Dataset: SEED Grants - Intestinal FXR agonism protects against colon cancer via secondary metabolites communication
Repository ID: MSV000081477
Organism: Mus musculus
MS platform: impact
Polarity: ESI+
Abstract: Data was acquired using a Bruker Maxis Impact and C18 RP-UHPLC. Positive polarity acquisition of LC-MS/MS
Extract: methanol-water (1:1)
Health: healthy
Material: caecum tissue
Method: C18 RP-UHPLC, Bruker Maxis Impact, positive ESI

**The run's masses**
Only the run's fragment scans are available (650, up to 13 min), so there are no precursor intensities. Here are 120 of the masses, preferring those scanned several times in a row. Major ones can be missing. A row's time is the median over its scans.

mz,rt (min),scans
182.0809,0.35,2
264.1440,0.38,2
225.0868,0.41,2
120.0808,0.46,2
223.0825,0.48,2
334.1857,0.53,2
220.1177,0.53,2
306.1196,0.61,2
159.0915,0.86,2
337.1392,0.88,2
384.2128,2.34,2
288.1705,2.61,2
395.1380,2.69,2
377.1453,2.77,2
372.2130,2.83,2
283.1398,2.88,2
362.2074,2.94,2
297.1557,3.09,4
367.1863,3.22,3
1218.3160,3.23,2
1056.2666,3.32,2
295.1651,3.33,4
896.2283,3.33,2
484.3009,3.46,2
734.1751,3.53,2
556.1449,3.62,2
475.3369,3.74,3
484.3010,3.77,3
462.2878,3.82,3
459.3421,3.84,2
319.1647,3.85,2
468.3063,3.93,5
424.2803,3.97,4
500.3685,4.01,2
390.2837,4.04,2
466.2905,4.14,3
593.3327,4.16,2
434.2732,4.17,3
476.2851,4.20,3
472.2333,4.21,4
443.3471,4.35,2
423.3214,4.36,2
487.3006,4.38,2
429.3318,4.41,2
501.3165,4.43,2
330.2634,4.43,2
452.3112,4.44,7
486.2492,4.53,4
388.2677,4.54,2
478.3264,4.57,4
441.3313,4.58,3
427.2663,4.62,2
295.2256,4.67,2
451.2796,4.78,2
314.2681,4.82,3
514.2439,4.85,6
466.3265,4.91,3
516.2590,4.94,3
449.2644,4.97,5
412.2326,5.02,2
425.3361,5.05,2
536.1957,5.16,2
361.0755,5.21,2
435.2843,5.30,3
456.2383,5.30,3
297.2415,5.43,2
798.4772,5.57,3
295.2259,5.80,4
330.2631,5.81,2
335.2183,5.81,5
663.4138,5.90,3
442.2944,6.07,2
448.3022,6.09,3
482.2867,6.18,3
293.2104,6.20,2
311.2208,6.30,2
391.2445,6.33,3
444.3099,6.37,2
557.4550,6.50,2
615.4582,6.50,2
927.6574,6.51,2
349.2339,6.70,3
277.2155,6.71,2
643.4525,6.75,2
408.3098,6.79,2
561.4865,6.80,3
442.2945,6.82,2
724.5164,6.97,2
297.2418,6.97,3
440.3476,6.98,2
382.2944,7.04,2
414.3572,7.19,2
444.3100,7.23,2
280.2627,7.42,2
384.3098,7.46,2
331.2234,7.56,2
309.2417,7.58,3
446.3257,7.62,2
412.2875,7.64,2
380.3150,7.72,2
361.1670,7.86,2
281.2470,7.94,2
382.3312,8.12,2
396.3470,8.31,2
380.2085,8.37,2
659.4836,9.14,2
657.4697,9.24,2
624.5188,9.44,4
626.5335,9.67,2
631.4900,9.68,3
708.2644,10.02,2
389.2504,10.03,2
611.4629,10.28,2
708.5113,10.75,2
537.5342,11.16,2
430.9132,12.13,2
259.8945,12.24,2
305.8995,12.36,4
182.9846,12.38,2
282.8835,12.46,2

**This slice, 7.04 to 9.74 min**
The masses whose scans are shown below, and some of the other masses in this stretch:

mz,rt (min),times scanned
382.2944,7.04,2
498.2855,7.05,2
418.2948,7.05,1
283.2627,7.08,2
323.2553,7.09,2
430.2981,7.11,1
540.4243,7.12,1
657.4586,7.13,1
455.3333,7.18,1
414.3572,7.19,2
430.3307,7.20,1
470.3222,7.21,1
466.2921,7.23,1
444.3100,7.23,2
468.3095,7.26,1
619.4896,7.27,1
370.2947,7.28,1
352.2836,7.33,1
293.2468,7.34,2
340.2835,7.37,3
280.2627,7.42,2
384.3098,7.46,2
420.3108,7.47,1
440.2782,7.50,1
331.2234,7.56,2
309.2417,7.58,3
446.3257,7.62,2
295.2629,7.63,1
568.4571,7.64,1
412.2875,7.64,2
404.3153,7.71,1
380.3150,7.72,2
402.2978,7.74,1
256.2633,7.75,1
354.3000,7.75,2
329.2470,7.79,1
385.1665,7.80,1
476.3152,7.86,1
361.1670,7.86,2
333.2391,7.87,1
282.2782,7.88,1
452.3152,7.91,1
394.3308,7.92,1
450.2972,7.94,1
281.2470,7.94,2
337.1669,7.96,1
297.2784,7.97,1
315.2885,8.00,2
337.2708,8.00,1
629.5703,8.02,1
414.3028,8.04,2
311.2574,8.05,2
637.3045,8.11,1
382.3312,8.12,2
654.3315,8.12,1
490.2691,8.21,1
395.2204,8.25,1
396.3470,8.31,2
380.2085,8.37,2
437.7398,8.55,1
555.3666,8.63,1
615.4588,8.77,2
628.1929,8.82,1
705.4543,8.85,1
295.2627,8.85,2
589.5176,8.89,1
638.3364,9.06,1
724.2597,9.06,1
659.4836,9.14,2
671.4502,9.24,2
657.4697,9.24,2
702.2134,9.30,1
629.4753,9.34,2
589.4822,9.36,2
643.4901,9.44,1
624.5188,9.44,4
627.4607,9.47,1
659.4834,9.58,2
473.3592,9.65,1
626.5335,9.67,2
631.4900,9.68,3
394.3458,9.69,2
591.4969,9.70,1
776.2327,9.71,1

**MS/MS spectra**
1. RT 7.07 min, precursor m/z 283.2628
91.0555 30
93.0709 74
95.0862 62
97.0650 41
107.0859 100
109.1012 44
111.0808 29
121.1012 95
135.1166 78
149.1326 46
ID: Likely formula C18H34O2 ([M+H]+, ion C18H35O2+). Likely class: Fatty Acyls.
Peaks:
  95.0862 = C7H11+
  97.0650 = C6H9O+
  107.0859 = C8H11+
  109.1012 = C8H13+
  111.0808 = C7H11O+
  121.1012 = C9H13+
  135.1166 = C10H15+
  149.1326 = C11H17+

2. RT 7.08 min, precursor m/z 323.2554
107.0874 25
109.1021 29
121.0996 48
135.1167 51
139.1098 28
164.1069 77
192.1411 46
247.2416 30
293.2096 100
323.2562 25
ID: Unknown.

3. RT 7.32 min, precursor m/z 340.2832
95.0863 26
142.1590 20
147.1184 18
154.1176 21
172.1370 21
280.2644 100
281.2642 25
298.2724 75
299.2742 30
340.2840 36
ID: Tentative composition C20H38NO3+.

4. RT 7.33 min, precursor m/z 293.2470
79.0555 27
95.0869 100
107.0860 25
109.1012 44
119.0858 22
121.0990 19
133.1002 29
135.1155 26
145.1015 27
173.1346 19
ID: The ion is C19H33O2+.

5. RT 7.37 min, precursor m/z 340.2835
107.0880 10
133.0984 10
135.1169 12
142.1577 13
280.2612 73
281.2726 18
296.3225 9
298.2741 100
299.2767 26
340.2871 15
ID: The ion is C20H38NO3+.

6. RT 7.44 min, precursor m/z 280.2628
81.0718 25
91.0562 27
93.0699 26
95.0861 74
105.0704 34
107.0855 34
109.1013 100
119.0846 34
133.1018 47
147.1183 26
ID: Likely the lipid FA 18:2 amide (C18H33NO, [M+H]+).
Peaks:
  93.0699 = C7H9+
  95.0861 = C7H11+
  105.0704 = C8H9+
  107.0855 = C8H11+
  109.1013 = C8H13+
  119.0846 = C9H11+
  133.1018 = C10H13+

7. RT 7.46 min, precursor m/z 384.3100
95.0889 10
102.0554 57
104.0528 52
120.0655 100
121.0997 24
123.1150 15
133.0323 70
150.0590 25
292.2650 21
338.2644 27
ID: The ion is C22H42NO4+. This scan alone may not settle the call.

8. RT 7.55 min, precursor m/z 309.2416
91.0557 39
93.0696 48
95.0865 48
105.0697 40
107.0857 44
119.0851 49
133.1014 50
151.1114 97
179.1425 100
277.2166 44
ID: The ion is C19H33O3+.
Peaks:
  93.0696 = C7H9+
  105.0697 = C8H9+
  107.0857 = C8H11+
  119.0851 = C9H11+
  133.1014 = C10H13+
  151.1114 = C10H15O+
  179.1425 = C12H19O+
  277.2166 = C18H29O2+

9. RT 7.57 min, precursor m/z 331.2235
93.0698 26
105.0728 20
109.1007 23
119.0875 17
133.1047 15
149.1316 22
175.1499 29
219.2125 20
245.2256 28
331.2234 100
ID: The ion is C19H32NaO3+. This ion alone may not settle the call.

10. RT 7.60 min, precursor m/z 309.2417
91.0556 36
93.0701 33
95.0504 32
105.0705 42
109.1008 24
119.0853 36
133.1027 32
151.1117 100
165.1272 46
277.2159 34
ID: Likely formula C19H32O3 ([M+H]+, ion C19H33O3+). Likely class: Fatty Acyls.
Peaks:
  93.0701 = C7H9+
  105.0705 = C8H9+
  109.1008 = C8H13+
  119.0853 = C9H11+
  151.1117 = C10H15O+
  165.1272 = C11H17O+
  277.2159 = C18H29O2+

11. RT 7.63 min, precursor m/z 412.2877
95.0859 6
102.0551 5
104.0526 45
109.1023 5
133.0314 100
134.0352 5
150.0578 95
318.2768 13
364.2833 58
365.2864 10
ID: A weak lead: FA 18:2 amide of methionine, C23H41NO3S, [M+H]+.
Peaks:
  95.0859 = C7H11+
  102.0551 = C4H8NO2+
  104.0526 = C4H10NS+
  133.0314 = C5H9O2S+
  150.0578 = C5H12NO2S+
  364.2833 = C22H38NO3+

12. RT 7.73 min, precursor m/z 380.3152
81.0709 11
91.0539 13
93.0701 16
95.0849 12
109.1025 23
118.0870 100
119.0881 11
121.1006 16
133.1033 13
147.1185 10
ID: A weak lead: FA 18:2 amide of valine, C23H41NO3, [M+H]+. This scan alone may not settle the call.
Peaks:
  91.0539 = C7H7+
  93.0701 = C7H9+
  95.0849 = C7H11+
  118.0870 = C5H12NO2+
  121.1006 = C9H13+

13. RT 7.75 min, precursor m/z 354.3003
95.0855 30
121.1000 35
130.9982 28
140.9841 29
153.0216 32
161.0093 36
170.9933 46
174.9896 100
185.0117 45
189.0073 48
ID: Tentative composition C21H40NO3+. This scan alone may not settle the call. Much of the strong signal is not assigned to this ion.

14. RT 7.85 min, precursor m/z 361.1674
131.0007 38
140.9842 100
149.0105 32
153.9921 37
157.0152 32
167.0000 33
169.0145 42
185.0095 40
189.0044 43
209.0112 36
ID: Reads as metal adduct ion.

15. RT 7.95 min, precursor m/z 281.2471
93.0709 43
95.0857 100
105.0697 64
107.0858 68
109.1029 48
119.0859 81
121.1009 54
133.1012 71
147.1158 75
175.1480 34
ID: The ion is C18H33O2+. Likely class: Fatty Acyls. This scan alone may not settle the call.
Peaks:
  95.0857 = C7H11+
  105.0697 = C8H9+
  107.0858 = C8H11+
  119.0859 = C9H11+
  121.1009 = C9H13+
  133.1012 = C10H13+
  147.1158 = C11H15+

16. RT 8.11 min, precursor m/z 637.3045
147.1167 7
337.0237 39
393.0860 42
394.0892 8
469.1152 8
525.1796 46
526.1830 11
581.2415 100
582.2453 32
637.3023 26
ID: Tentative composition C33H51O8P2+.
Peaks:
  147.1167 = C11H15+
  337.0237 = C11H15O8P2+
  393.0860 = C15H23O8P2+
  525.1796 = C25H35O8P2+
  581.2415 = C29H43O8P2+
  637.3023 = precursor
Ranked candidates for C33H50O8P2 [M+H]+:
  47% CC(C)(C)c1ccc(OP2(=O)OCC3(CO2)COP(=O)(Oc2ccc(C(C)(C)C)cc2C(C)(C)C)OC3)c(C(C)(C)C)c1
  53% none of these

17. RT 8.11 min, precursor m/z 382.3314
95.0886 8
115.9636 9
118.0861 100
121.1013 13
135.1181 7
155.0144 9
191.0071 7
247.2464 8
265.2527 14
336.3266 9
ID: A weak lead: FA 18:1 amide of valine, C23H43NO3, [M+H]+.
Peaks:
  118.0861 = C5H12NO2+
  121.1013 = C9H13+
  265.2527 = C18H33O+
  336.3266 = C22H42NO+

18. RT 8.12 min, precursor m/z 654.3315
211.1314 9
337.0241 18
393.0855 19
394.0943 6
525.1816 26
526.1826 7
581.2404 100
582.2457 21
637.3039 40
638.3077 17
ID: Tentative composition C33H54NO8P2+. This spectrum alone may not be enough to confirm it.
Peaks:
  337.0241 = C11H15O8P2+
  393.0855 = C15H23O8P2+
  525.1816 = C25H35O8P2+
  581.2404 = C29H43O8P2+
  637.3039 = C33H51O8P2+
Ranked candidates for C33H50O8P2 [M+NH4]+:
  30% CC(C)(C)c1ccc(OP2(=O)OCC3(CO2)COP(=O)(Oc2ccc(C(C)(C)C)cc2C(C)(C)C)OC3)c(C(C)(C)C)c1
  70% none of these

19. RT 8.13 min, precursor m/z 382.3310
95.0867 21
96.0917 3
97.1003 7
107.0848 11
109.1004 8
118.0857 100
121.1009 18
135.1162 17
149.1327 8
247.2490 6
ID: A weak lead: FA 18:1 amide of norvaline, C23H43NO3, [M+H]+.
Peaks:
  97.1003 = C7H13+
  107.0848 = C8H11+
  109.1004 = C8H13+
  118.0857 = C5H12NO2+
  121.1009 = C9H13+
  135.1162 = C10H15+
  149.1327 = C11H17+

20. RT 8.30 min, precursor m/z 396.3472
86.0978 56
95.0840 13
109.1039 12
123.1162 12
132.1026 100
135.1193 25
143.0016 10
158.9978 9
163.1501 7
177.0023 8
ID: A weak lead: FA 18:1 amide of leucine, C24H45NO3, [M+H]+.

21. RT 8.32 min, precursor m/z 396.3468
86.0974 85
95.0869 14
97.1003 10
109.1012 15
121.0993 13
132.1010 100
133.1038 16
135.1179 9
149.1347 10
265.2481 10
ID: Likely the lipid FA 18:1 amide of leucine (C24H45NO3, [M+H]+).

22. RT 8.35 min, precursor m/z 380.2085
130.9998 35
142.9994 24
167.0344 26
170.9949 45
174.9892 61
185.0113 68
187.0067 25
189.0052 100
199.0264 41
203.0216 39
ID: Reads as metal adduct ion.

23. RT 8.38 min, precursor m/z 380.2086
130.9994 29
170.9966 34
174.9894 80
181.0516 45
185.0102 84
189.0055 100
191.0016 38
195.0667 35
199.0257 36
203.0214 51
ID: Reads as metal adduct ion.

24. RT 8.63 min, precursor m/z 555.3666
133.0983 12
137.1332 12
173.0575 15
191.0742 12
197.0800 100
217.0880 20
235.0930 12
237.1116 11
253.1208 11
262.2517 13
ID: Tentative composition C34H51O6+.
Peaks:
  137.1332 = C10H17+
  197.0800 = C10H13O4+
  237.1116 = C13H17O4+

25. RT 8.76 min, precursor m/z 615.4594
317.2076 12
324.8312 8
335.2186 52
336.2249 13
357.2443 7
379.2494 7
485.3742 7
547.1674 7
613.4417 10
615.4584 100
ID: Tentative composition C36H64NaO6+.

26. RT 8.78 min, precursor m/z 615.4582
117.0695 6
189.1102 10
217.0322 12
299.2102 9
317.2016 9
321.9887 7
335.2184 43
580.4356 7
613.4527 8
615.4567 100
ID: Tentative composition C36H64NaO6+.

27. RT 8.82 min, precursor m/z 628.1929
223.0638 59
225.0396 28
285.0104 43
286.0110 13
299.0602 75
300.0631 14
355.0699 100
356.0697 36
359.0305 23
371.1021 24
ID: Reads as siloxane background ion.

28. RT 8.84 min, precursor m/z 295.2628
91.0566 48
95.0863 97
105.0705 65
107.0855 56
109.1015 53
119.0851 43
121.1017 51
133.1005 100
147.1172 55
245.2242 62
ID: Likely formula C19H34O2 ([M+H]+, ion C19H35O2+). Likely class: Fatty Acyls.
Peaks:
  95.0863 = C7H11+
  105.0705 = C8H9+
  107.0855 = C8H11+
  109.1015 = C8H13+
  119.0851 = C9H11+
  121.1017 = C9H13+
  133.1005 = C10H13+
  147.1172 = C11H15+

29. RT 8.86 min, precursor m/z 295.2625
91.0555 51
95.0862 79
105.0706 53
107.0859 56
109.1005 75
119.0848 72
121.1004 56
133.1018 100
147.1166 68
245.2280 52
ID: Likely formula C19H34O2 ([M+H]+, ion C19H35O2+). Likely class: Fatty Acyls.
Peaks:
  95.0862 = C7H11+
  105.0706 = C8H9+
  107.0859 = C8H11+
  109.1005 = C8H13+
  119.0848 = C9H11+
  121.1004 = C9H13+
  133.1018 = C10H13+
  147.1166 = C11H15+

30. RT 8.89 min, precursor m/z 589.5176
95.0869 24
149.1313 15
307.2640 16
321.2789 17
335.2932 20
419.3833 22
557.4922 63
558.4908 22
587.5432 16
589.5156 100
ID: The ion is C38H69O4+.

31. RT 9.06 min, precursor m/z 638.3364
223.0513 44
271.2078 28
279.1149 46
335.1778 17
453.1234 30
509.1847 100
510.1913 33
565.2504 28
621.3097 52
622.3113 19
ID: [M+NH4]+ of C33H50O7P2; best candidate, uncertain: CC(C)(C)c1ccc(OP2OCC3(CO2)COP(=O)(Oc2ccc(C(C)(C)C)cc2C(C)(C)C)OC3)c(C(C)(C)C)c1.
Peaks:
  223.0513 = C11H12O3P+
  279.1149 = C15H20O3P+
  335.1778 = C19H28O3P+
  453.1234 = C21H27O7P2+
  509.1847 = C25H35O7P2+
  510.1913 = C25H36O7P2+•
  621.3097 = C33H51O7P2+
Ranked candidates for C33H50O7P2 [M+NH4]+:
  54% CC(C)(C)c1ccc(OP2OCC3(CO2)COP(=O)(Oc2ccc(C(C)(C)C)cc2C(C)(C)C)OC3)c(C(C)(C)C)c1
  46% none of these

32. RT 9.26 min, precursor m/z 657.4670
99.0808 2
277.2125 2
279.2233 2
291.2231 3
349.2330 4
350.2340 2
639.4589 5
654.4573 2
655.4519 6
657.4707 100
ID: Losses from the precursor: H2O to 639.4589. Fragments with one fitting formula: 99.0808 C6H11O+.

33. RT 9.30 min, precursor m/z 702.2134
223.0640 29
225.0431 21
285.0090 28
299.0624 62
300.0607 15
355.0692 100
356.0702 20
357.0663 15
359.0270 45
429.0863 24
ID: Reads as siloxane background ion.

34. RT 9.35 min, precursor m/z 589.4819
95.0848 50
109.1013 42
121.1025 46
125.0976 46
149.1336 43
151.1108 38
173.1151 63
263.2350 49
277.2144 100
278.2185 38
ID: Fragments with one fitting formula: 109.1013 C8H13+, 95.0848 C7H11+.

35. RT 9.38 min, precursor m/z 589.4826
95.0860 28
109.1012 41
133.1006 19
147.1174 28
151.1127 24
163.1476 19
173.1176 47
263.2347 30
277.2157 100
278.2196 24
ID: Tentative composition C37H65O5+.
Peaks:
  95.0860 = C7H11+
  109.1012 = C8H13+
  133.1006 = C10H13+
  147.1174 = C11H15+
  163.1476 = C12H19+
  173.1176 = C9H17O3+
  277.2157 = C18H29O2+

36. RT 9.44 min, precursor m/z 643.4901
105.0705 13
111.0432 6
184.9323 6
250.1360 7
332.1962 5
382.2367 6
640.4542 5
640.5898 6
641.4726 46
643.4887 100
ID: Tentative composition C38H68NaO6+.

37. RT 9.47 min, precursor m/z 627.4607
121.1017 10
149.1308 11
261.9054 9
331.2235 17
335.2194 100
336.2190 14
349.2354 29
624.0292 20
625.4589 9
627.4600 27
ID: Fragments with one fitting formula: 121.1017 C9H13+.

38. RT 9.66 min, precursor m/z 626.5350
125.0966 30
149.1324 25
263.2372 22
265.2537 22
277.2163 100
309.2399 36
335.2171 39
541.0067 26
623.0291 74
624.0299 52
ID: Fragments with one fitting formula: 149.1324 C11H17+, 125.0966 C8H13O+.

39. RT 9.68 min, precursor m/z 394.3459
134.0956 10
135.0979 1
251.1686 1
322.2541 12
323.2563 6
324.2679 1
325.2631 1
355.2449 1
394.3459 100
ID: [M+H]+ of C28H43N; best candidate, uncertain: DODPA, CC(C)(C)CC(C)(C)c1ccc(Nc2ccc(C(C)(C)CC(C)(C)C)cc2)cc1.

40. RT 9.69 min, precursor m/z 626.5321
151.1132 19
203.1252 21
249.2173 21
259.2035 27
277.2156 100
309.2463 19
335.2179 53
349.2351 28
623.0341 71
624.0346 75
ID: No annotation.

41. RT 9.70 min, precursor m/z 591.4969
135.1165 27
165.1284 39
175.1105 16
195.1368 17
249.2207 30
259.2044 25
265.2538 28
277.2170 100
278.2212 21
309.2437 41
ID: Tentative composition C37H67O5+.
Peaks:
  135.1165 = C10H15+
  195.1368 = C12H19O2+
  249.2207 = C17H29O+
  277.2170 = C18H29O2+

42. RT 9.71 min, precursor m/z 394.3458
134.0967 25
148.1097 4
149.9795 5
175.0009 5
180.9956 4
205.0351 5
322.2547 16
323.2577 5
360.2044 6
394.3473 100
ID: [M+H]+ of C28H43N; best candidate, uncertain: DODPA, CC(C)(C)CC(C)(C)c1ccc(Nc2ccc(C(C)(C)CC(C)(C)C)cc2)cc1.

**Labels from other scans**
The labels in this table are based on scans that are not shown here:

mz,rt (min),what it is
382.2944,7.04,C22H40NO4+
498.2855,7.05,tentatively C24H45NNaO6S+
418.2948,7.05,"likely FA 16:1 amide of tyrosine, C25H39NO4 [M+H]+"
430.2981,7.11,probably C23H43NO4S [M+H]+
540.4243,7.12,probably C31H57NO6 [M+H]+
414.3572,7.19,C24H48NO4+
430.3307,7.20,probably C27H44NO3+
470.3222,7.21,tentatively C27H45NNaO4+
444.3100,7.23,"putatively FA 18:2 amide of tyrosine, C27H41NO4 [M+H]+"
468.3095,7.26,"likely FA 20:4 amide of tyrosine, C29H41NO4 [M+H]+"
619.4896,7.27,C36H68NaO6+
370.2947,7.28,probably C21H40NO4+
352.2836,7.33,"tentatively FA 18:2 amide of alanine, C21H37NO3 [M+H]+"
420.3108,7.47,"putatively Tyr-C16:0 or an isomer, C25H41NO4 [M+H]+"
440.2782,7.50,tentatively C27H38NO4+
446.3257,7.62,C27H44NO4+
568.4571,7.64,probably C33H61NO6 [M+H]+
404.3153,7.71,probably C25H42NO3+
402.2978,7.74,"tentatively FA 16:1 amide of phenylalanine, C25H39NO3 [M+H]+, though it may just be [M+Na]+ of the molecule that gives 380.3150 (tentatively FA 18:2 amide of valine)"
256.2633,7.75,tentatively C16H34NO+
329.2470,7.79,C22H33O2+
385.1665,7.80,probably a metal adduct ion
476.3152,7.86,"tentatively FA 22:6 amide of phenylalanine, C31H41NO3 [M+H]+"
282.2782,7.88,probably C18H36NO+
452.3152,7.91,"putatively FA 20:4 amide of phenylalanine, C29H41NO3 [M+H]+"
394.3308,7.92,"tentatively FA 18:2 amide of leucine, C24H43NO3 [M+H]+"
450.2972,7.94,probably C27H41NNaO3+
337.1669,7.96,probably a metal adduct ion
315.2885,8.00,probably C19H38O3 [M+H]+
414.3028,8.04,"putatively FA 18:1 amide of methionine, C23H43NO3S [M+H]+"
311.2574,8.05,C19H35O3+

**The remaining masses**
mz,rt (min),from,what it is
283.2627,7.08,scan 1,probably C18H34O2 [M+H]+
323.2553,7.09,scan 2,unassigned
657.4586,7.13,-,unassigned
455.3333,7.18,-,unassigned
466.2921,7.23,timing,probably [M+Na]+ of the molecule that gives 444.3100 (putatively FA 18:2 amide of tyrosine)
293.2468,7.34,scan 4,probably C19H33O2+
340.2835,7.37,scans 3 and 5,tentatively C20H38NO3+
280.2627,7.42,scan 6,"likely FA 18:2 amide, C18H33NO [M+H]+"
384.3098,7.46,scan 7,probably C22H42NO4+
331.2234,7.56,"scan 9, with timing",probably [M+Na]+ of the molecule that gives 309.2417 (C19H32O3)
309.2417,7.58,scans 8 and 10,probably C19H32O3 [M+H]+
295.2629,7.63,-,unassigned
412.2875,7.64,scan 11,"tentatively FA 18:2 amide of methionine, C23H41NO3S [M+H]+"
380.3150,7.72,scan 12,"tentatively FA 18:2 amide of valine, C23H41NO3 [M+H]+"
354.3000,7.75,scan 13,tentatively C21H40NO3+ (the spectrum may be mixed)
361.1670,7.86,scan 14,probably a metal adduct ion
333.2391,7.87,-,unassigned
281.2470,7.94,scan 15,probably C18H33O2+
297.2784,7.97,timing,probably [M+H-H2O]+ of the molecule that gives 315.2885 (C19H38O3)
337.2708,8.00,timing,probably [M+Na]+ of the molecule that gives 315.2885 (C19H38O3)
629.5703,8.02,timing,probably [2M+H]+ of the molecule that gives 315.2885 (C19H38O3)
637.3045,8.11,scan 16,tentatively C33H51O8P2+
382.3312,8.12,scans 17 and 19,"tentatively FA 18:1 amide of valine, C23H43NO3 [M+H]+"
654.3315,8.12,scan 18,tentatively C33H54NO8P2+
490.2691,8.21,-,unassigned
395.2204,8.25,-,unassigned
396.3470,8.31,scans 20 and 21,"likely FA 18:1 amide of leucine, C24H45NO3 [M+H]+"
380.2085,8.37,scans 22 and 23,probably a metal adduct ion
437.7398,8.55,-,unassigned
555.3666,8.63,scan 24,tentatively C34H51O6+
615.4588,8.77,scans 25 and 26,tentatively C36H64NaO6+
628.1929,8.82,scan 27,probably a siloxane background ion
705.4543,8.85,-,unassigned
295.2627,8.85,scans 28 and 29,probably C19H34O2 [M+H]+
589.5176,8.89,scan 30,probably C38H69O4+
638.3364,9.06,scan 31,"tentatively CC(C)(C)c1ccc(OP2OCC3(CO2)COP(=O)(Oc2ccc(C(C)(C)C)cc2C(C)(C)C)OC3)c(C(C)(C)C)c1, C33H50O7P2 [M+NH4]+, usually a lab contaminant"
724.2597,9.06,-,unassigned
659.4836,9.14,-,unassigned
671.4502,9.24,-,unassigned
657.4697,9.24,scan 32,unassigned
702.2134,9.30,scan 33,probably a siloxane background ion
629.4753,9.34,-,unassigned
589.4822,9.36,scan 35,tentatively C37H65O5+
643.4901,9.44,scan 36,tentatively C38H68NaO6+
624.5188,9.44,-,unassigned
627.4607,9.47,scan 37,unassigned
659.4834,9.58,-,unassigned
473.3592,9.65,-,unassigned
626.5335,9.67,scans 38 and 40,unassigned
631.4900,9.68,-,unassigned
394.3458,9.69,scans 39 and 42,"tentatively DODPA, C28H43N [M+H]+, usually a lab contaminant"
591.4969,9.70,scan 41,tentatively C37H67O5+
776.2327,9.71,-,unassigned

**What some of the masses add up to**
- At 7.23 min, 2 masses probably come from one molecule, putatively FA 18:2 amide of tyrosine (C27H41NO4): 444.3100 [M+H]+ and 466.2921 [M+Na]+.
- At 7.58 min, 2 masses probably come from one molecule, C19H32O3: 309.2417 [M+H]+ and 331.2234 [M+Na]+.
- At 8.00 min, 4 masses probably come from one molecule, C19H38O3: 315.2885 [M+H]+, 337.2708 [M+Na]+, 297.2784 [M+H-H2O]+ and 629.5703 [2M+H]+.